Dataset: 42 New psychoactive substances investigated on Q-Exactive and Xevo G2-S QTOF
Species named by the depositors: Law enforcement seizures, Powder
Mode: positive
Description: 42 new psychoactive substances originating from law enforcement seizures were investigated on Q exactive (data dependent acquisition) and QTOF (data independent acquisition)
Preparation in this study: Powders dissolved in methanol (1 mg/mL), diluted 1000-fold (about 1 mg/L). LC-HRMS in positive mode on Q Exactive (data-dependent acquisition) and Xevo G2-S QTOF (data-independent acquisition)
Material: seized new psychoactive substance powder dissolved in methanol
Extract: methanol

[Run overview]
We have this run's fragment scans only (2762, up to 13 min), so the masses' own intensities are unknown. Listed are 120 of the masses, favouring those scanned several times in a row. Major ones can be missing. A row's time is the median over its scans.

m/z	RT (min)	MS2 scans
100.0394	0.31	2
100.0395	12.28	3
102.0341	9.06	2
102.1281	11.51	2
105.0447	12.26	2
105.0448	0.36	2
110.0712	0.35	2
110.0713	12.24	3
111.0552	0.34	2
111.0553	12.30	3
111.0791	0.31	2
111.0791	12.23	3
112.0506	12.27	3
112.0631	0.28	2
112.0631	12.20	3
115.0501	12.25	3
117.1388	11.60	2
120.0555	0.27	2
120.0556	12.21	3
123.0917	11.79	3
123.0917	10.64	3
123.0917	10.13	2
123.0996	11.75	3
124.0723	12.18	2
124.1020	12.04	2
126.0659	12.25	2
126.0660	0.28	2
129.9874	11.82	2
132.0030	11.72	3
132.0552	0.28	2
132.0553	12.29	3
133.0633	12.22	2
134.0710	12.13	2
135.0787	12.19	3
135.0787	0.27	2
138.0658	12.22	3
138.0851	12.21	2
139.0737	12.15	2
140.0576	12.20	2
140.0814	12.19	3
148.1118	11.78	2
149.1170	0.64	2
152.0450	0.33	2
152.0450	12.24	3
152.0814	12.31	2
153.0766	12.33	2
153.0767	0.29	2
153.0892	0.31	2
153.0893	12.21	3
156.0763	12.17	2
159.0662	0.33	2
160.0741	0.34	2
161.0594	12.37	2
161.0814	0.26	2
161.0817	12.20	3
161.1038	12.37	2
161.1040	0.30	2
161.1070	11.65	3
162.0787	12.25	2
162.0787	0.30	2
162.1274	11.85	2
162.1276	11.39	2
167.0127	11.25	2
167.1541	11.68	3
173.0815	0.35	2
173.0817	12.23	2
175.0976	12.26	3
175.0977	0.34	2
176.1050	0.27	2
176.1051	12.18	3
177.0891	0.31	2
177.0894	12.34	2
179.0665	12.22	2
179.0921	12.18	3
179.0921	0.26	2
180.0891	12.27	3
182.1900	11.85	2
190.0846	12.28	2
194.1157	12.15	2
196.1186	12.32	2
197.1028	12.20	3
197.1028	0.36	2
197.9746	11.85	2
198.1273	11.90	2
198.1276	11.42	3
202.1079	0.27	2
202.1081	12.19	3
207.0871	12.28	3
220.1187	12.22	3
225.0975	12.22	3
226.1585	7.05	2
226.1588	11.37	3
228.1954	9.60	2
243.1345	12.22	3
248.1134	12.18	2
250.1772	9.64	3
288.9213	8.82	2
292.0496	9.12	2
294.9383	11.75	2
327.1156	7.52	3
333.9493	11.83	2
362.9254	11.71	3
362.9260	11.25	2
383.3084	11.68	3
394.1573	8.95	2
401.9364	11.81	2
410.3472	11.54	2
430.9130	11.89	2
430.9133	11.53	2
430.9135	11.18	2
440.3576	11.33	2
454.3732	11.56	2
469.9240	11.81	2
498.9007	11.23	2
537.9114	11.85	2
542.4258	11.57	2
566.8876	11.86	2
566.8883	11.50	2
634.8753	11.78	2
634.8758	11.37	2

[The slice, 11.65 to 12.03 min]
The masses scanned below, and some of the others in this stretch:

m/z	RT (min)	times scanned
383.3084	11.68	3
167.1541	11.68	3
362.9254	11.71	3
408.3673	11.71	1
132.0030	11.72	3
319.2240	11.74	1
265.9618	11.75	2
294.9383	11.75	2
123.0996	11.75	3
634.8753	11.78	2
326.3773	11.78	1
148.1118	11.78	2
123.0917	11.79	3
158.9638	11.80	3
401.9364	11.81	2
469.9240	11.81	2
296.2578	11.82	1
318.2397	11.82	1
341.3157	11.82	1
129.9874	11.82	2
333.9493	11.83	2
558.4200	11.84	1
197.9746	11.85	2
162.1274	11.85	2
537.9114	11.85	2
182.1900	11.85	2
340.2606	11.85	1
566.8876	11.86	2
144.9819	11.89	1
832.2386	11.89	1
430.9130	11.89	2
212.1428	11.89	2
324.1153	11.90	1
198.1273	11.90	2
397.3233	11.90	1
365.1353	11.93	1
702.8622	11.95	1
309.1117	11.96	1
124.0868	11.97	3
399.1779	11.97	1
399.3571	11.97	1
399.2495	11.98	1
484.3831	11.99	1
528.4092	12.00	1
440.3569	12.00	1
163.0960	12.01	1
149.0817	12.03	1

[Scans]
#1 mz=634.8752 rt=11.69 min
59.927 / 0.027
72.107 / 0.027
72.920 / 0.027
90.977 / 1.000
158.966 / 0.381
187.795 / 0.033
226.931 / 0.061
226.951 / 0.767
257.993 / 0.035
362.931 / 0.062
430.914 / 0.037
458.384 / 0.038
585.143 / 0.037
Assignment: Likely salt cluster ion.

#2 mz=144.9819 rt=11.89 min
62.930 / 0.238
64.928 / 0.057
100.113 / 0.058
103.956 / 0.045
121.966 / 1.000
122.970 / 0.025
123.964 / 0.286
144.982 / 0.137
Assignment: Likely inorganic or metal-containing ion.

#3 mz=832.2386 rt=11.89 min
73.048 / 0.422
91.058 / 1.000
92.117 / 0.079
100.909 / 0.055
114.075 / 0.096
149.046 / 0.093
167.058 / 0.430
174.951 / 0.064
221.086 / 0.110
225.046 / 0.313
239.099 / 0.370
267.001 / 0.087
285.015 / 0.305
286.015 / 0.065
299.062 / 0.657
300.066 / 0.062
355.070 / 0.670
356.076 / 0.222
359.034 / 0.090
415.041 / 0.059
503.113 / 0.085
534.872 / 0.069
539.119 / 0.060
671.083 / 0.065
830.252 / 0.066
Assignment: Likely siloxane background ion.

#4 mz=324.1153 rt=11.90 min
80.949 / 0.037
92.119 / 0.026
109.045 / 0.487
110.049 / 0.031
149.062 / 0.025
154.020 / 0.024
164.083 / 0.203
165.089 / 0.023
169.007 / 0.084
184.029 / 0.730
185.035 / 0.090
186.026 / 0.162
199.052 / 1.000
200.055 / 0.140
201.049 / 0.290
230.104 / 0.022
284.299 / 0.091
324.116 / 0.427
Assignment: Likely 25C-NBF, COc1cc(CCNCc2ccccc2F)c(OC)cc1Cl (C17H19ClFNO2, [M+H]+). Class: Benzene and substituted derivatives.
Fragment ions:
  109.045 = C7H6F+ fluorobenzyl
  164.083 = C7H15ClNO+ loss of C10H5FO
  169.007 = C8H6ClO2+ loss of C9H14FN
  199.052 = C10H12ClO2+ from *CCc1cc(OC)c(Cl)cc1OC
  324.116 = C17H20ClFNO2+ precursor
Structure candidates for C17H19ClFNO2 [M+H]+, most likely first:
  25C-NBF, COc1cc(CCNCc2ccccc2F)c(OC)cc1Cl, p=0.74
  not listed, p=0.26

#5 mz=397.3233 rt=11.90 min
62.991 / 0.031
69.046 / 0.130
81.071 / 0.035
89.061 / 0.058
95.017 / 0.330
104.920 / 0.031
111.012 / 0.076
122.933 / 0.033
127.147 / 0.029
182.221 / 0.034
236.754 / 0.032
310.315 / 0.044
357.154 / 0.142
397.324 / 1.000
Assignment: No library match. No confident formula. Small ions: 89.061 C4H9O2+, 81.071 C6H9+, 69.046 C3H5N2+. Possible markers: 89.061 (polyethylene glycol unit).

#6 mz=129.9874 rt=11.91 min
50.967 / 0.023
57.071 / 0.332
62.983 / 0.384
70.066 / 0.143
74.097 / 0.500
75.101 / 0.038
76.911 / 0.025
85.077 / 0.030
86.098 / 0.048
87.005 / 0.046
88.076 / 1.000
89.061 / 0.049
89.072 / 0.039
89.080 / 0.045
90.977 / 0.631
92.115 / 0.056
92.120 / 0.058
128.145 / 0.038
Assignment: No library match. No confident formula.

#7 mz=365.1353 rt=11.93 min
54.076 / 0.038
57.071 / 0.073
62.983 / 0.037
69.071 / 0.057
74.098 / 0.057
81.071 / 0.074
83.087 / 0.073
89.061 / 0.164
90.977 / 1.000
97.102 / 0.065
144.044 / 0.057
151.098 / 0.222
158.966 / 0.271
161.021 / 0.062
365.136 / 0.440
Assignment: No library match. No confident formula. Small ions: 97.102 C7H13+, 89.061 C4H9O2+, 83.087 C6H11+, 81.071 C6H9+, 74.098 C4H12N+, 69.071 C5H9+, 57.071 C4H9+. Possible markers: 89.061 (polyethylene glycol unit).

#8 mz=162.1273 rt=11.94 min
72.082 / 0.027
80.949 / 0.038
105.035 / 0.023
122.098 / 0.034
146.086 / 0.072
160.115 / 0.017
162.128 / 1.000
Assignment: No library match. No confident formula. Small ions: 122.098 C8H12N+, 72.082 C4H10N+.

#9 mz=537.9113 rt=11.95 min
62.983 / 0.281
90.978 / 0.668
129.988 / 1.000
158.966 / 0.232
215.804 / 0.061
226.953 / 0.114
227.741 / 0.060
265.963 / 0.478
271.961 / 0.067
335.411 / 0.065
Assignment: Likely inorganic or metal-containing ion.

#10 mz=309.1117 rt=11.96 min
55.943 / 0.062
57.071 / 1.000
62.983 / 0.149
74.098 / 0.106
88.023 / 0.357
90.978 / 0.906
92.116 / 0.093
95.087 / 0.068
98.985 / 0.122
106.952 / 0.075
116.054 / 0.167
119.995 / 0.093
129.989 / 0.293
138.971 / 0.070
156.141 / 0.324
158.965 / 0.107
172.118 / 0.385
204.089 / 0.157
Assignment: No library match. No confident formula. Small ions: 95.087 C7H11+, 74.098 C4H12N+, 57.071 C4H9+.

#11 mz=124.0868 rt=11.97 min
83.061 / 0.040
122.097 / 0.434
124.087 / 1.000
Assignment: Ion formula C6H10N3+; adduct and structure open. A better scan would help confirm this.

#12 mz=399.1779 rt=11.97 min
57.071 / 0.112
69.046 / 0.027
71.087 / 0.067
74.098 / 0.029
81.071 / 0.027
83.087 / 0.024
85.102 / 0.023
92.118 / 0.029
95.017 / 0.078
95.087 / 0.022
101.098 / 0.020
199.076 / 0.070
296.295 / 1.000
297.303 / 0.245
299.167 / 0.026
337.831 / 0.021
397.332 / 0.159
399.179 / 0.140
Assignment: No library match. No confident formula. Small ions: 71.087 C5H11+, 57.071 C4H9+.

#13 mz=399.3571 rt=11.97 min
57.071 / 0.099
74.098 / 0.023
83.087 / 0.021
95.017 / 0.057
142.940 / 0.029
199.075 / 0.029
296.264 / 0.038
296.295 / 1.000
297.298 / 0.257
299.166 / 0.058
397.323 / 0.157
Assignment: Tentatively pendecamaine, CCCCCCCCCCCCCCCC(=O)NCCC[N+](C)(C)CC(=O)[O-] or a related isomer (C23H46N2O3, [M+H]+).
Fragment ions:
  57.071 = C4H9+
  296.295 = C19H38NO+ loss of C4H9NO2

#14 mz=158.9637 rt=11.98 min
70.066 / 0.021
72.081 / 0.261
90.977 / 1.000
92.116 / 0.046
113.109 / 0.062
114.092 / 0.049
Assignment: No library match. No confident formula.

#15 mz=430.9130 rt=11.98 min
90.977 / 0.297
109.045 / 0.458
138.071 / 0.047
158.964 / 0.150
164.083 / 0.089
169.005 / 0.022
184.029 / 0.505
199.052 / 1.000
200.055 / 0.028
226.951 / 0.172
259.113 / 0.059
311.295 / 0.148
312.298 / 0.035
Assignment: Likely salt cluster ion. A better scan would help confirm this.

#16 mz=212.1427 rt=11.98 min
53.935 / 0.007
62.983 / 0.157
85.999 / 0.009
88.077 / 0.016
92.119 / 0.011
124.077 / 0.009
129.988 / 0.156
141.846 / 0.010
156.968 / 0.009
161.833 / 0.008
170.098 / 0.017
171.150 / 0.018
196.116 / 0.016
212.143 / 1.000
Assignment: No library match. No confident formula.

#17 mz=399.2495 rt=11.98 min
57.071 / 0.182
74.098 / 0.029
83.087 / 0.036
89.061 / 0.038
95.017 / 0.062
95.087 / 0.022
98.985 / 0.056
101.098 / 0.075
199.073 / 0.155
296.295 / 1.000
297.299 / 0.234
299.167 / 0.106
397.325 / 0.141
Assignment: Ion formula C18H40O7P+; adduct and structure open.

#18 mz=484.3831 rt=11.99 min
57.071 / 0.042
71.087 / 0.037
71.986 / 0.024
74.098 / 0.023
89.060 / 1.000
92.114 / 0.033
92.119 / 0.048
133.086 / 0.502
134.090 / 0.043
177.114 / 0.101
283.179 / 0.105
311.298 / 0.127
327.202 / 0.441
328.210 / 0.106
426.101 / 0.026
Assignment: Ion C24H54NO8+, likely [M+NH4]+ of C24H50O8; structure open.
Fragment ions:
  57.071 = C4H9+
  89.060 = C4H9O2+
  133.086 = C6H13O3+
  177.114 = C8H17O4+
  283.179 = C12H27O7+
  327.202 = C14H31O8+ loss of C10H23N
Structure candidates for C24H50O8 [M+NH4]+, most likely first:
  CCCCCCCCC(C)OCCOCCOCCOCCOCCOCCOCCO (in silico), p=0.07
  CCCCCCCCCCOCCOCCOCCOCCOCCOCCOCCO, p=0.05
  CCCCCCC(CCC)OCCOCCOCCOCCOCCOCCOCCO, p=0.05
  CCCCCC(CCCC)OCCOCCOCCOCCOCCOCCOCCO, p=0.04
  CCCCCCCC(CC)OCCOCCOCCOCCOCCOCCOCCO (in silico), p=0.03
  not listed, p=0.76

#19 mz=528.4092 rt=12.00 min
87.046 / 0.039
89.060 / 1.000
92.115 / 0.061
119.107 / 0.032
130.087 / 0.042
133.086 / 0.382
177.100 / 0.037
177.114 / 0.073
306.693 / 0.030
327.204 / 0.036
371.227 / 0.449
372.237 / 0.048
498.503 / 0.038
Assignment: Ion C26H58NO9+, likely [M+NH4]+ of C26H54O9; structure open.
Fragment ions:
  89.060 = C4H9O2+
  133.086 = C6H13O3+
  177.114 = C8H17O4+
  371.227 = C16H35O9+ loss of C10H23N
Structure candidates for C26H54O9 [M+NH4]+, most likely first:
  CCCCCCCCCCOCCOCCOCCOCCOCCOCCOCCOCCO, p=0.12
  CCCCCCC(CCC)OCCOCCOCCOCCOCCOCCOCCOCCO, p=0.07
  CCCCCCCCC(C)OCCOCCOCCOCCOCCOCCOCCOCCO (in silico), p=0.04
  not listed, p=0.77

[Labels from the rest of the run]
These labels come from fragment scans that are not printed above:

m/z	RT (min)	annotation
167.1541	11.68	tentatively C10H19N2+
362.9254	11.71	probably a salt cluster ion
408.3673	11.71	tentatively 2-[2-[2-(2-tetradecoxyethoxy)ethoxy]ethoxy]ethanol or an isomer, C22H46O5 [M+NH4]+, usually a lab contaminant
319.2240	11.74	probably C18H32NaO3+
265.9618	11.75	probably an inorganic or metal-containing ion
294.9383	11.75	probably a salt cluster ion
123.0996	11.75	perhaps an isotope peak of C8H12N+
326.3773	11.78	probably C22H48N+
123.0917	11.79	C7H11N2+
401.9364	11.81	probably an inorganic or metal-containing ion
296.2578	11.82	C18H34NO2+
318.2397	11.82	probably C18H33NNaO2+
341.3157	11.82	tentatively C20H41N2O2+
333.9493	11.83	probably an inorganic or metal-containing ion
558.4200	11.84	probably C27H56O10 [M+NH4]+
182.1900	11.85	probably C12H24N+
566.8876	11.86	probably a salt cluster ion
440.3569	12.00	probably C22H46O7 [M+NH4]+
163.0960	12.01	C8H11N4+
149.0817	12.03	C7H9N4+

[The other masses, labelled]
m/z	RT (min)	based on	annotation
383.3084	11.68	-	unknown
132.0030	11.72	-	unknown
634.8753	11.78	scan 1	probably a salt cluster ion
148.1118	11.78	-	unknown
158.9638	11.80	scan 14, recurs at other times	unknown (perhaps background, or a peak's tail)
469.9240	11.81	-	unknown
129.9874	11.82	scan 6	unknown
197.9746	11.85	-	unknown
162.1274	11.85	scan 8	unknown
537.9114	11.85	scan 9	probably an inorganic or metal-containing ion
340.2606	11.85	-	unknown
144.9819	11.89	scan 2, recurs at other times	probably an inorganic or metal-containing ion (perhaps background, or a peak's tail)
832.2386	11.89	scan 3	probably a siloxane background ion
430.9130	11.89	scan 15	probably a salt cluster ion
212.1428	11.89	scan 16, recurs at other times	unknown (perhaps background, or a peak's tail)
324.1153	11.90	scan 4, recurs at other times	likely 25C-NBF, C17H19ClFNO2 [M+H]+ (perhaps background, or a peak's tail)
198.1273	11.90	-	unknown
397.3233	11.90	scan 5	unknown
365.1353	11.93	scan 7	unknown
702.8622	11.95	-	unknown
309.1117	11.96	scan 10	unknown
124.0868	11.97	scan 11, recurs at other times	probably C6H10N3+ (perhaps background, or a peak's tail)
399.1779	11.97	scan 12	unknown
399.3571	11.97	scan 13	tentatively pendecamaine or an isomer, C23H46N2O3 [M+H]+, usually a lab contaminant
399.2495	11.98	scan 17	probably C18H40O7P+
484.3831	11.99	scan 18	probably C24H50O8 [M+NH4]+
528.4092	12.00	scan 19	probably C26H54O9 [M+NH4]+